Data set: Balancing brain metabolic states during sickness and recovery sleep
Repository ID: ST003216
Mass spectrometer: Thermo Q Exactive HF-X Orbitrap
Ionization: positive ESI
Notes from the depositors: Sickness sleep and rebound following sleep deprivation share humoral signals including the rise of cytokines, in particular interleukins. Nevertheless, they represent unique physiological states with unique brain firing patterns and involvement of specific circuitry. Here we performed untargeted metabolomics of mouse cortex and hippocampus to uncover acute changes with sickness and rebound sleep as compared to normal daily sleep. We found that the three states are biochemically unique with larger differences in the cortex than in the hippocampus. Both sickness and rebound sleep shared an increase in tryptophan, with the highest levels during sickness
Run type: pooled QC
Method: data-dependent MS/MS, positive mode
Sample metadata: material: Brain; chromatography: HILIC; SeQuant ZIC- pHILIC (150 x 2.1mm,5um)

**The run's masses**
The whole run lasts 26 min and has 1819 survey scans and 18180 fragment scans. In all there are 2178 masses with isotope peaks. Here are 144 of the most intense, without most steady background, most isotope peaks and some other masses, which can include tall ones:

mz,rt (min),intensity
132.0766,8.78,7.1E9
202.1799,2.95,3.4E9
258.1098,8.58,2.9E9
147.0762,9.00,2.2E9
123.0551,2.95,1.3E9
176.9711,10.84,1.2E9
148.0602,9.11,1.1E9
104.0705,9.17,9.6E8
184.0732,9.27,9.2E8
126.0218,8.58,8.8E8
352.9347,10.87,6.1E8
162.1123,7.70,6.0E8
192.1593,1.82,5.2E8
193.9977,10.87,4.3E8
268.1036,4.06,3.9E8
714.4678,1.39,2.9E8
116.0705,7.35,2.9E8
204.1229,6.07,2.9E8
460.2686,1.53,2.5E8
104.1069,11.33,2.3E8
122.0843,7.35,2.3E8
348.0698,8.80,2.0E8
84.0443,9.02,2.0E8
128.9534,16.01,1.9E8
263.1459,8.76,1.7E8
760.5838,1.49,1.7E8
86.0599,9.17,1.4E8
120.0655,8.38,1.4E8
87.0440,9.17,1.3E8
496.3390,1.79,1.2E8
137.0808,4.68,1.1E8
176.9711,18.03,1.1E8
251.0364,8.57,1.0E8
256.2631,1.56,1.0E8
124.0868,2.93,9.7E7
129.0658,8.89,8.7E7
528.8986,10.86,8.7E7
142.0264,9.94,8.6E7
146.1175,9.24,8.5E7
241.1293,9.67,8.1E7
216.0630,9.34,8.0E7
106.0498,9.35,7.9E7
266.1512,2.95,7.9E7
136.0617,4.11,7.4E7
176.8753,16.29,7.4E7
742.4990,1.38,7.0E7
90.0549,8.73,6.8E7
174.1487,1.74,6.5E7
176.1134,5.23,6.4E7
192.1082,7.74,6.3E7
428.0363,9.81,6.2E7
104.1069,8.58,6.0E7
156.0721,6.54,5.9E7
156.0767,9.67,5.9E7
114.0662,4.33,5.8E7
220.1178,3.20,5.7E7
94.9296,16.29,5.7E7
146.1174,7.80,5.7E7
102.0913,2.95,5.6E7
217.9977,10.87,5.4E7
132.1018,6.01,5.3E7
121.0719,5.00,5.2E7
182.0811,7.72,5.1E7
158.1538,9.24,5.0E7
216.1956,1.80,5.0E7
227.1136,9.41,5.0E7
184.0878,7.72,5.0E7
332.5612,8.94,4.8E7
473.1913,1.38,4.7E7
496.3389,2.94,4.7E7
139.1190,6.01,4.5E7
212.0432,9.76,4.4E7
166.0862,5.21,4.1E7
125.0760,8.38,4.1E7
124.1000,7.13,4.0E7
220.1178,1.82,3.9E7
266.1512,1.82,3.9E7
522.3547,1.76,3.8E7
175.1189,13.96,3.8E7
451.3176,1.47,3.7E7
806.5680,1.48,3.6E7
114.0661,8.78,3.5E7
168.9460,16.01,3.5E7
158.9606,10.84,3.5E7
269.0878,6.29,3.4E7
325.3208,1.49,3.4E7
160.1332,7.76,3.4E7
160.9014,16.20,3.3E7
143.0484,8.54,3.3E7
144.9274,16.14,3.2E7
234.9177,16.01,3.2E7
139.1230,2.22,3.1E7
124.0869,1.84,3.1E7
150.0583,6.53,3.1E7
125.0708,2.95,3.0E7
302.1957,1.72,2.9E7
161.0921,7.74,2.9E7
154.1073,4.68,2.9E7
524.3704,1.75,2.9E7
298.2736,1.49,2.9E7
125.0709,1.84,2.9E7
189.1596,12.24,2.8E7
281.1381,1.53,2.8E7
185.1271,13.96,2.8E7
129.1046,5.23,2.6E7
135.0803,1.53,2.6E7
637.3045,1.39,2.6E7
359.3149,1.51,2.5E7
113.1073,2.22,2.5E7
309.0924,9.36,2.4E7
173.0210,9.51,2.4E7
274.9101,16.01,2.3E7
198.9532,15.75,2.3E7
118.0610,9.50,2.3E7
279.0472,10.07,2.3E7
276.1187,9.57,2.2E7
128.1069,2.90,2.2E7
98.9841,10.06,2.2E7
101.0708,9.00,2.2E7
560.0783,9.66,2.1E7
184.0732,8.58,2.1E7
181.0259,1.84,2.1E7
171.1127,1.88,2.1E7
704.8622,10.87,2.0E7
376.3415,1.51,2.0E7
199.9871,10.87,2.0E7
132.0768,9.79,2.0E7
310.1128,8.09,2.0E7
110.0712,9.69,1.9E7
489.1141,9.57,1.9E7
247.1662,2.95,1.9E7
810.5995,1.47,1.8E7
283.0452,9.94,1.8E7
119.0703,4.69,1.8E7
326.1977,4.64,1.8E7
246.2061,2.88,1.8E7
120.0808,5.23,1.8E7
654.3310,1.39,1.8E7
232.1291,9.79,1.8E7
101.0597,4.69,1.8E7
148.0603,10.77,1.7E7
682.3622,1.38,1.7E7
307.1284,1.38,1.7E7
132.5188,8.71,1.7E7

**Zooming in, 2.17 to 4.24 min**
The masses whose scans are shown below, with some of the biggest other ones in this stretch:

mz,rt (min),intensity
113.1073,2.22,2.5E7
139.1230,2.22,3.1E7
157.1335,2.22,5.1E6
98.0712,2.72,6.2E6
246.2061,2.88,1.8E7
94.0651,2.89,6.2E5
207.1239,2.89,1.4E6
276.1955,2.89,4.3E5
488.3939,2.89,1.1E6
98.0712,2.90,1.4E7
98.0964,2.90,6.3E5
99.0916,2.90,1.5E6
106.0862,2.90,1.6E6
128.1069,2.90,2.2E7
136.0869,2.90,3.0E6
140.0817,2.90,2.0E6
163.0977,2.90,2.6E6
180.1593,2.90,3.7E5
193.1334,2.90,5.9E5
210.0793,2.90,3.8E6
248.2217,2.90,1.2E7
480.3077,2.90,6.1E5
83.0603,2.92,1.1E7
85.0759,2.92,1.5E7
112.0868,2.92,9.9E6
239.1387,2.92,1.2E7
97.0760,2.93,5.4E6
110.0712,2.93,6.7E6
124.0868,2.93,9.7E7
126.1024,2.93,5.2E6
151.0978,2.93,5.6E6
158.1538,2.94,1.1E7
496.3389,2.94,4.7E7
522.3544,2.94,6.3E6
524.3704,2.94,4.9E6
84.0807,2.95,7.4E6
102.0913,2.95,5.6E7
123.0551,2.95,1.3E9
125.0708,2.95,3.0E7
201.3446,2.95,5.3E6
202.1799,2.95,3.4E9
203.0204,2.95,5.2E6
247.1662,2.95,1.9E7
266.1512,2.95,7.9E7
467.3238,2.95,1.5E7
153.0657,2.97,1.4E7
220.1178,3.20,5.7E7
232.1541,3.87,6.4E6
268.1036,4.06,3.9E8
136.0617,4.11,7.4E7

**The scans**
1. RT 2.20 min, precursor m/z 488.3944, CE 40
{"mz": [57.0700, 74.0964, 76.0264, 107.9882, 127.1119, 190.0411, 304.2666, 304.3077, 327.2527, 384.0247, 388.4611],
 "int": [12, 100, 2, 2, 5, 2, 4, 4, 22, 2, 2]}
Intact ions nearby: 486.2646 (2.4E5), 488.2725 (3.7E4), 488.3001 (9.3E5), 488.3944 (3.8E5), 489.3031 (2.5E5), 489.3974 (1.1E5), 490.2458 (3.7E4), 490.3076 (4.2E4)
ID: The ion is C27H54NO6+.
Peak assignments: 57.0700: C4H9+; 127.1119: C8H15O+; 327.2527: C19H35O4+

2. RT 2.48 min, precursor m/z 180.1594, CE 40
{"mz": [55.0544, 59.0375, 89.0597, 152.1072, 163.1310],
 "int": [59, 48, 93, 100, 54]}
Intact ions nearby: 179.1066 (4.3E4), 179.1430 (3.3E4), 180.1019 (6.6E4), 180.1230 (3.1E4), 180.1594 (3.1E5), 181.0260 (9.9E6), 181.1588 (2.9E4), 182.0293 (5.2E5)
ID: Best ion formula, uncertain: C8H22NO3+.
Peak assignments: 55.0544: C4H7+; 89.0597: C4H9O2+
Possible structures for C8H18O3 [M+NH4]+ (probability): Diethylene glycol diethyl ether, CCOCCOCCOCC, p=10%; something else, p=90%

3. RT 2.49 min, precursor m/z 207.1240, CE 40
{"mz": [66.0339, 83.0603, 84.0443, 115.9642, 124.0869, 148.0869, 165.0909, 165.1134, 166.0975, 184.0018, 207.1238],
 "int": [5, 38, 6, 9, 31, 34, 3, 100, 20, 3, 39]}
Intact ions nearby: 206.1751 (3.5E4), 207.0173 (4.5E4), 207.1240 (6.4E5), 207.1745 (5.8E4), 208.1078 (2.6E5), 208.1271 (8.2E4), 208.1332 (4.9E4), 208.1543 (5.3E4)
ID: The ion is C10H15N4O+.
Peak assignments: 66.0339: C4H4N+; 83.0603: C4H7N2+; 84.0443: C4H6NO+; 124.0869: C6H10N3+; 148.0869: C8H10N3+; 165.1134: C8H13N4+; 166.0975: C8H12N3O+; 207.1238: C10H15N4O+ (precursor)

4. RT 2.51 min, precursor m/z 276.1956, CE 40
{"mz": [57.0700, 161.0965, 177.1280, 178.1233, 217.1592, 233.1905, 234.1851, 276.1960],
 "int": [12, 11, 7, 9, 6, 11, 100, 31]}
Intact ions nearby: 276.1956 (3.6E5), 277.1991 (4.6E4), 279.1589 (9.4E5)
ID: The ion is C17H26NO2+.
Peak assignments: 57.0700: C4H9+; 161.0965: C11H13O+; 177.1280: C12H17O+; 178.1233: C11H16NO+; 217.1592: C15H21O+; 233.1905: C16H25O+; 234.1851: C15H24NO+; 276.1960: C17H26NO2+ (precursor)

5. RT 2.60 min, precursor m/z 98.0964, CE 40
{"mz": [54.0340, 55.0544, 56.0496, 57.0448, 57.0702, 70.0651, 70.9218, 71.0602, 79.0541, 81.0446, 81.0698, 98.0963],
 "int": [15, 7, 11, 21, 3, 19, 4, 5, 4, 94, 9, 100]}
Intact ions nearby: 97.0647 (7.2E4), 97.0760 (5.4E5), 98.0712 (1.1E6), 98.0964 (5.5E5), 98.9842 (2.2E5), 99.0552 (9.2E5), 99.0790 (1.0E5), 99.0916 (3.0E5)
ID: Ion C6H12N+, likely [M+H]+ of C6H11N; structure open. The spectrum may be mixed.

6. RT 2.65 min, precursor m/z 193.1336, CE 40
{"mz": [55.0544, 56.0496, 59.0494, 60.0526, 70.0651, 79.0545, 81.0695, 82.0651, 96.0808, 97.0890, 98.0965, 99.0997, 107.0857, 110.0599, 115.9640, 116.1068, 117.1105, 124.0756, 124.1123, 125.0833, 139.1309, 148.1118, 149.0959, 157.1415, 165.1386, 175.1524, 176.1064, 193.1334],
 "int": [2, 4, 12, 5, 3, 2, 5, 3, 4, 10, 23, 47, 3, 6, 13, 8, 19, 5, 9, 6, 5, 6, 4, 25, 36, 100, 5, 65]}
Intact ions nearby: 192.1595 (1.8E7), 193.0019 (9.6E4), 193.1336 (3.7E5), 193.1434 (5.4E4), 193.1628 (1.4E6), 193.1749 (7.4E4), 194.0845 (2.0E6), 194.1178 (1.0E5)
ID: Mass differences fit CO to 165.1386. Small ions: 165.1386 C10H17N2+, 148.1118 C10H14N+, 124.1123 C8H14N+, 110.0599 C6H8NO+, 98.0965 C6H12N+, 59.0494 C3H7O+. The spectrum may be mixed.

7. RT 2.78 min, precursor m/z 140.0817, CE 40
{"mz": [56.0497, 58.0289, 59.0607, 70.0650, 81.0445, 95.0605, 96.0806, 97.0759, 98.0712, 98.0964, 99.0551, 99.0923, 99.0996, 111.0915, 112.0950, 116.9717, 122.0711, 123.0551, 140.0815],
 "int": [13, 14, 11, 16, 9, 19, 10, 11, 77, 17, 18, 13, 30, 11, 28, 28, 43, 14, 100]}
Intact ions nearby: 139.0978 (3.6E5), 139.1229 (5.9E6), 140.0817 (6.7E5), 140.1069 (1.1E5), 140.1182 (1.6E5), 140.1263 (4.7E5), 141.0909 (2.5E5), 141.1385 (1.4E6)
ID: Ion C6H10N3O+, likely [M+H]+ of C6H9N3O; structure open.
Peak assignments: 56.0497: C3H6N+; 58.0289: C2H4NO+; 59.0607: C2H7N2+; 70.0650: C4H8N+; 81.0445: C4H5N2+; 95.0605: C5H7N2+; 97.0759: C5H9N2+; 98.0712: C4H8N3+; 99.0551: C4H7N2O+; 122.0711: C6H8N3+; 123.0551: C6H7N2O+; 140.0815: C6H10N3O+ (precursor)
Possible structures for C6H9N3O [M+H]+ (probability): 4-Amino-5-hydroxymethyl-2-methylpyrimidine, Cc1ncc(CO)c(=N)[nH]1, p=10%; N-(2-methylpyrazol-3-yl)acetamide, CC(=O)Nc1ccnn1C, p=7%; something else, p=83%

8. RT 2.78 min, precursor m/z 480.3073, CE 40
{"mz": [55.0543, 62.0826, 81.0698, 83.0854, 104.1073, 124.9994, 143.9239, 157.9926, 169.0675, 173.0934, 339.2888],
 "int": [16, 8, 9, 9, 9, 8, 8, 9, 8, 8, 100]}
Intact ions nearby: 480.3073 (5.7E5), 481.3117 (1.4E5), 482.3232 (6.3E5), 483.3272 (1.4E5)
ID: LPE 18:1, C23H46NO7P, [M+H]+; lysophosphatidylethanolamine by its class-specific fragments.
Peak assignments: 55.0543: C4H7+; 81.0698: C6H9+; 83.0854: C6H11+; 339.2888: C21H39O3+

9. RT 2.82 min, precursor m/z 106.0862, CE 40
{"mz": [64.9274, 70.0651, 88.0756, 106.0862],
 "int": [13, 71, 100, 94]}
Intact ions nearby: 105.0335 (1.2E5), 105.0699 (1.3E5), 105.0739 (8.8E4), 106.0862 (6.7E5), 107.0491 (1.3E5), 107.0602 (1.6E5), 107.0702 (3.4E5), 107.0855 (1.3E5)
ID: Likely Diethanolamine, OCCNCCO or a close isomer (C4H11NO2, [M+H]+).
Peak assignments: 70.0651: C4H8N+; 88.0756: C4H10NO+; 106.0862: C4H12NO2+ (precursor)
Possible structures for C4H11NO2 [M+H]+ (probability): Diethanolamine, OCCNCCO, p=44%; something else, p=56%

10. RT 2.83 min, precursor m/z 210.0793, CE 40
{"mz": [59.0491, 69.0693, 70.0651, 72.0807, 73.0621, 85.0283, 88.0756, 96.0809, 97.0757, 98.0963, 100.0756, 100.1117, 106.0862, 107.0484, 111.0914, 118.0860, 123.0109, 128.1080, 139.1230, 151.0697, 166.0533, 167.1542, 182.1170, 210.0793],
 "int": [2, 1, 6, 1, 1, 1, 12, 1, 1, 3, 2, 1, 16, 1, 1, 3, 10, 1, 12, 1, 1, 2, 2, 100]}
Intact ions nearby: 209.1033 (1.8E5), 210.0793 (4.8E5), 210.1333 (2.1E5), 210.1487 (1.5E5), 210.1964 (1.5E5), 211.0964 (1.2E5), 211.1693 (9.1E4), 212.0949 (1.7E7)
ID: The ion is C7H16NO4S+.
Peak assignments: 59.0491: C3H7O+; 69.0693: C5H9+; 70.0651: C4H8N+; 72.0807: C4H10N+; 85.0283: C4H5O2+; 88.0756: C4H10NO+; 96.0809: C6H10N+; 98.0963: C6H12N+; 100.0756: C5H10NO+; 100.1117: C6H14N+; 106.0862: C4H12NO2+; 107.0484: C7H7O+; 118.0860: C5H12NO2+; 123.0109: C3H7O3S+; 166.0533: C5H12NO3S+; 210.0793: C7H16NO4S+ (precursor)
Possible structures (probability): 3-[bis(2-hydroxyethyl)amino]propane-1-sulfonic acid, O=S(=O)(O)CCCN(CCO)CCO as [M+H-H2O]+, p=19%; 3[N-Morpholino]propane sulfonic acid, O=S(=O)(O)CCCN1CCOCC1 as [M+H]+, p=4%; something else, p=77%

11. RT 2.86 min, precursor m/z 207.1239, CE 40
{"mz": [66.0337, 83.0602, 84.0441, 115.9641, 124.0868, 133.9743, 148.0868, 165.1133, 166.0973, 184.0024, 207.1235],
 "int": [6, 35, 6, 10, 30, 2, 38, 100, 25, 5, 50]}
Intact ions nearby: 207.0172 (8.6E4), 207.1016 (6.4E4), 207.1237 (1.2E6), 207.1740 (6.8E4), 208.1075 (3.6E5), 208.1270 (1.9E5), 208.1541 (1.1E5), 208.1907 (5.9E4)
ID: The ion is C10H15N4O+.
Peak assignments: 66.0337: C4H4N+; 83.0602: C4H7N2+; 84.0441: C4H6NO+; 124.0868: C6H10N3+; 148.0868: C8H10N3+; 165.1133: C8H13N4+; 166.0973: C8H12N3O+; 207.1235: C10H15N4O+ (precursor)

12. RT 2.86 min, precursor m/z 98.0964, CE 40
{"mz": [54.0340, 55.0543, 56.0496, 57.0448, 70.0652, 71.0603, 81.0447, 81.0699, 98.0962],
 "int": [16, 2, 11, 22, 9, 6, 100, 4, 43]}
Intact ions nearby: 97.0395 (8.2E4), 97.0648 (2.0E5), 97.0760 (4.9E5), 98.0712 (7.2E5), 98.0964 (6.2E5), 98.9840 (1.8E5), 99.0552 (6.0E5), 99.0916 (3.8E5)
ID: Ion C6H12N+, likely [M+H]+ of C6H11N; structure open. The spectrum may be mixed.

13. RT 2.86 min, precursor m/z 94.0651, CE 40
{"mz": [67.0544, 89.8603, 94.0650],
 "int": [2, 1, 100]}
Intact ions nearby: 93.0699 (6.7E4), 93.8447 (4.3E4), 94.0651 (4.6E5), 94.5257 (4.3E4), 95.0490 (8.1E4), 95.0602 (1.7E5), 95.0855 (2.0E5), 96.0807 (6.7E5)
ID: The ion is C6H8N+. This scan alone may not settle the call.
Peak assignments: 67.0544: C5H7+; 94.0650: C6H8N+ (precursor)

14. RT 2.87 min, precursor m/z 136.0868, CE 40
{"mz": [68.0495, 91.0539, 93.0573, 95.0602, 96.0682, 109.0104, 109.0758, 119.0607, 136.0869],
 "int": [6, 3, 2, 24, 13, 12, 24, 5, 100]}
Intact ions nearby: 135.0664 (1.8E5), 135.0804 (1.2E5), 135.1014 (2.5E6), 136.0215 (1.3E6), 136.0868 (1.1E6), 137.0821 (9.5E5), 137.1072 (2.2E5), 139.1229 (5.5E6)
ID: The ion is C7H10N3+.
Peak assignments: 68.0495: C4H6N+; 93.0573: C6H7N+•; 95.0602: C5H7N2+; 109.0758: C6H9N2+; 119.0607: C7H7N2+; 136.0869: C7H10N3+ (precursor)

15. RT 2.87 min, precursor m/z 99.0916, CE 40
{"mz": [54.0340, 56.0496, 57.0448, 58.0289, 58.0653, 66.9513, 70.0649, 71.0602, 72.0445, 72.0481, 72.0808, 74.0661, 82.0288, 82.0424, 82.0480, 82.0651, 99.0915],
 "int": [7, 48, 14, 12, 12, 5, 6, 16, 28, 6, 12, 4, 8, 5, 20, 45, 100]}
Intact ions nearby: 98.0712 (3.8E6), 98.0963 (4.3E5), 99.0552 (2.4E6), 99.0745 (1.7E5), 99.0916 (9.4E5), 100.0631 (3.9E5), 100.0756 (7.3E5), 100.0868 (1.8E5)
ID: The ion is C5H11N2+.
Peak assignments: 54.0340: C3H4N+; 56.0496: C3H6N+; 57.0448: C2H5N2+; 58.0653: C3H8N+; 70.0649: C4H8N+; 71.0602: C3H7N2+; 72.0808: C4H10N+; 82.0651: C5H8N+; 99.0915: C5H11N2+ (precursor)

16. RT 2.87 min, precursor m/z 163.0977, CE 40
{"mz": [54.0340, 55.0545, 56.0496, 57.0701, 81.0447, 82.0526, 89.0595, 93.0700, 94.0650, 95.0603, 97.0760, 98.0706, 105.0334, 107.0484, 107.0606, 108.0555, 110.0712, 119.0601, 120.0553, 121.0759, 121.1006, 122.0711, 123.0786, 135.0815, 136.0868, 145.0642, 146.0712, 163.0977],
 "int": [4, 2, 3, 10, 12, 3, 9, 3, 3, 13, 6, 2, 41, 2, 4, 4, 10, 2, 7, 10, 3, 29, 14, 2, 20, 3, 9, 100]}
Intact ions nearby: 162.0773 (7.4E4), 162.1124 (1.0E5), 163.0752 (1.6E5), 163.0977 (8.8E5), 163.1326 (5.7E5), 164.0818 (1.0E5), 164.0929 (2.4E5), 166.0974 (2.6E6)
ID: The ion is C8H11N4+.
Peak assignments: 54.0340: C3H4N+; 55.0545: C4H7+; 56.0496: C3H6N+; 57.0701: C4H9+; 81.0447: C4H5N2+; 94.0650: C6H8N+; 95.0603: C5H7N2+; 97.0760: C5H9N2+; 98.0706: C4H8N3+; 107.0606: C6H7N2+; 108.0555: C5H6N3+; 110.0712: C5H8N3+; 119.0601: C7H7N2+; 120.0553: C6H6N3+; 121.0759: C7H9N2+; 122.0711: C6H8N3+; 123.0786: C6H9N3+•; 136.0868: C7H10N3+; 146.0712: C8H8N3+; 163.0977: C8H11N4+ (precursor)

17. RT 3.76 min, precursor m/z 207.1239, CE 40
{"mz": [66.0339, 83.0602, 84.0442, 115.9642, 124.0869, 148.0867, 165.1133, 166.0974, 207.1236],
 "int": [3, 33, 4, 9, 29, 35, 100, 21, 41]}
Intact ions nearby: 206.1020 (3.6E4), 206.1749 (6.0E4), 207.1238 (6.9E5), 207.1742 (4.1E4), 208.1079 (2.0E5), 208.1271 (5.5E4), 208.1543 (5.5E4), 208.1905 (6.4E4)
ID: The ion is C10H15N4O+.
Peak assignments: 83.0602: C4H7N2+; 124.0869: C6H10N3+; 148.0867: C8H10N3+; 165.1133: C8H13N4+; 166.0974: C8H12N3O+; 207.1236: C10H15N4O+ (precursor)

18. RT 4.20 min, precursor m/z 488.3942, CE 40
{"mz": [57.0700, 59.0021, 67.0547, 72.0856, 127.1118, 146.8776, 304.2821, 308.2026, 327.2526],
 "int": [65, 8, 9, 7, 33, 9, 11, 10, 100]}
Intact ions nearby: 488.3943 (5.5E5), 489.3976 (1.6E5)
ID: Best ion formula, uncertain: C27H54NO6+.
Peak assignments: 57.0700: C4H9+; 67.0547: C5H7+; 127.1118: C8H15O+; 327.2526: C19H35O4+

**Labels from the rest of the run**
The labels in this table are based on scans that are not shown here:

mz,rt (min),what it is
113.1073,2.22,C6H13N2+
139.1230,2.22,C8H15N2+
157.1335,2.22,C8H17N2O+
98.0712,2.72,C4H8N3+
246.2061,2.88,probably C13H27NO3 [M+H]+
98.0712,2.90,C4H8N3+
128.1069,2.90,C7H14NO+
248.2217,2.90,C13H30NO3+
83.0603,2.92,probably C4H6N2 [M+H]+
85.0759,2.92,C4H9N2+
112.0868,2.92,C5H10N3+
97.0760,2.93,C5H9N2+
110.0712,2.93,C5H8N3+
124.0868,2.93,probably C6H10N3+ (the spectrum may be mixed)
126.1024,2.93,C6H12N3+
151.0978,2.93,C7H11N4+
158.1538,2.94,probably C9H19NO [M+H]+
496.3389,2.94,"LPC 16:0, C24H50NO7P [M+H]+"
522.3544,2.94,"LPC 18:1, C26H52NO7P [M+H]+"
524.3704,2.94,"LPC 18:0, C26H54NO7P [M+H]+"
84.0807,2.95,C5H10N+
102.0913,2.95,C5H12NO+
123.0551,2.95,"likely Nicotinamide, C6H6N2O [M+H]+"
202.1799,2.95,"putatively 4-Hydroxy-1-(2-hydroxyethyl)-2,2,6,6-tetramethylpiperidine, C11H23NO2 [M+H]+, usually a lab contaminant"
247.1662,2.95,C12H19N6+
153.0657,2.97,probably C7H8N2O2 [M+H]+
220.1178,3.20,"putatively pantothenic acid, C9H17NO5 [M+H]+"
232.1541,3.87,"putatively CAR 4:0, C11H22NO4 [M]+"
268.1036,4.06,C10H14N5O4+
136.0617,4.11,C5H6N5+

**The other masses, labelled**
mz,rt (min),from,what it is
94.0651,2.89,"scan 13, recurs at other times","probably C6H8N+ (perhaps background, or a peak's tail)"
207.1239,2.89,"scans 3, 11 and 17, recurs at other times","C10H15N4O+ (perhaps background, or a peak's tail)"
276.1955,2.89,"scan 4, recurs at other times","C17H26NO2+ (perhaps background, or a peak's tail)"
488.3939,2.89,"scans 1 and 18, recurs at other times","C27H54NO6+ (perhaps background, or a peak's tail)"
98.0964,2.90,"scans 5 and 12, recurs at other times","probably C6H11N [M+H]+ (the spectrum may be mixed) (perhaps background, or a peak's tail)"
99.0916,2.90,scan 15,C5H11N2+
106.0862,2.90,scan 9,"likely Diethanolamine or an isomer, C4H11NO2 [M+H]+, usually a lab contaminant"
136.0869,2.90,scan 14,C7H10N3+
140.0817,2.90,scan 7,probably C6H9N3O [M+H]+
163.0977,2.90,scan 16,C8H11N4+
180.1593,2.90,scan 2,tentatively C8H22NO3+
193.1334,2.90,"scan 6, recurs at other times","unknown (perhaps background, or a peak's tail)"
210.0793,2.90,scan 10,C7H16NO4S+
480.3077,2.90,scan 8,"LPE 18:1, C23H46NO7P [M+H]+"
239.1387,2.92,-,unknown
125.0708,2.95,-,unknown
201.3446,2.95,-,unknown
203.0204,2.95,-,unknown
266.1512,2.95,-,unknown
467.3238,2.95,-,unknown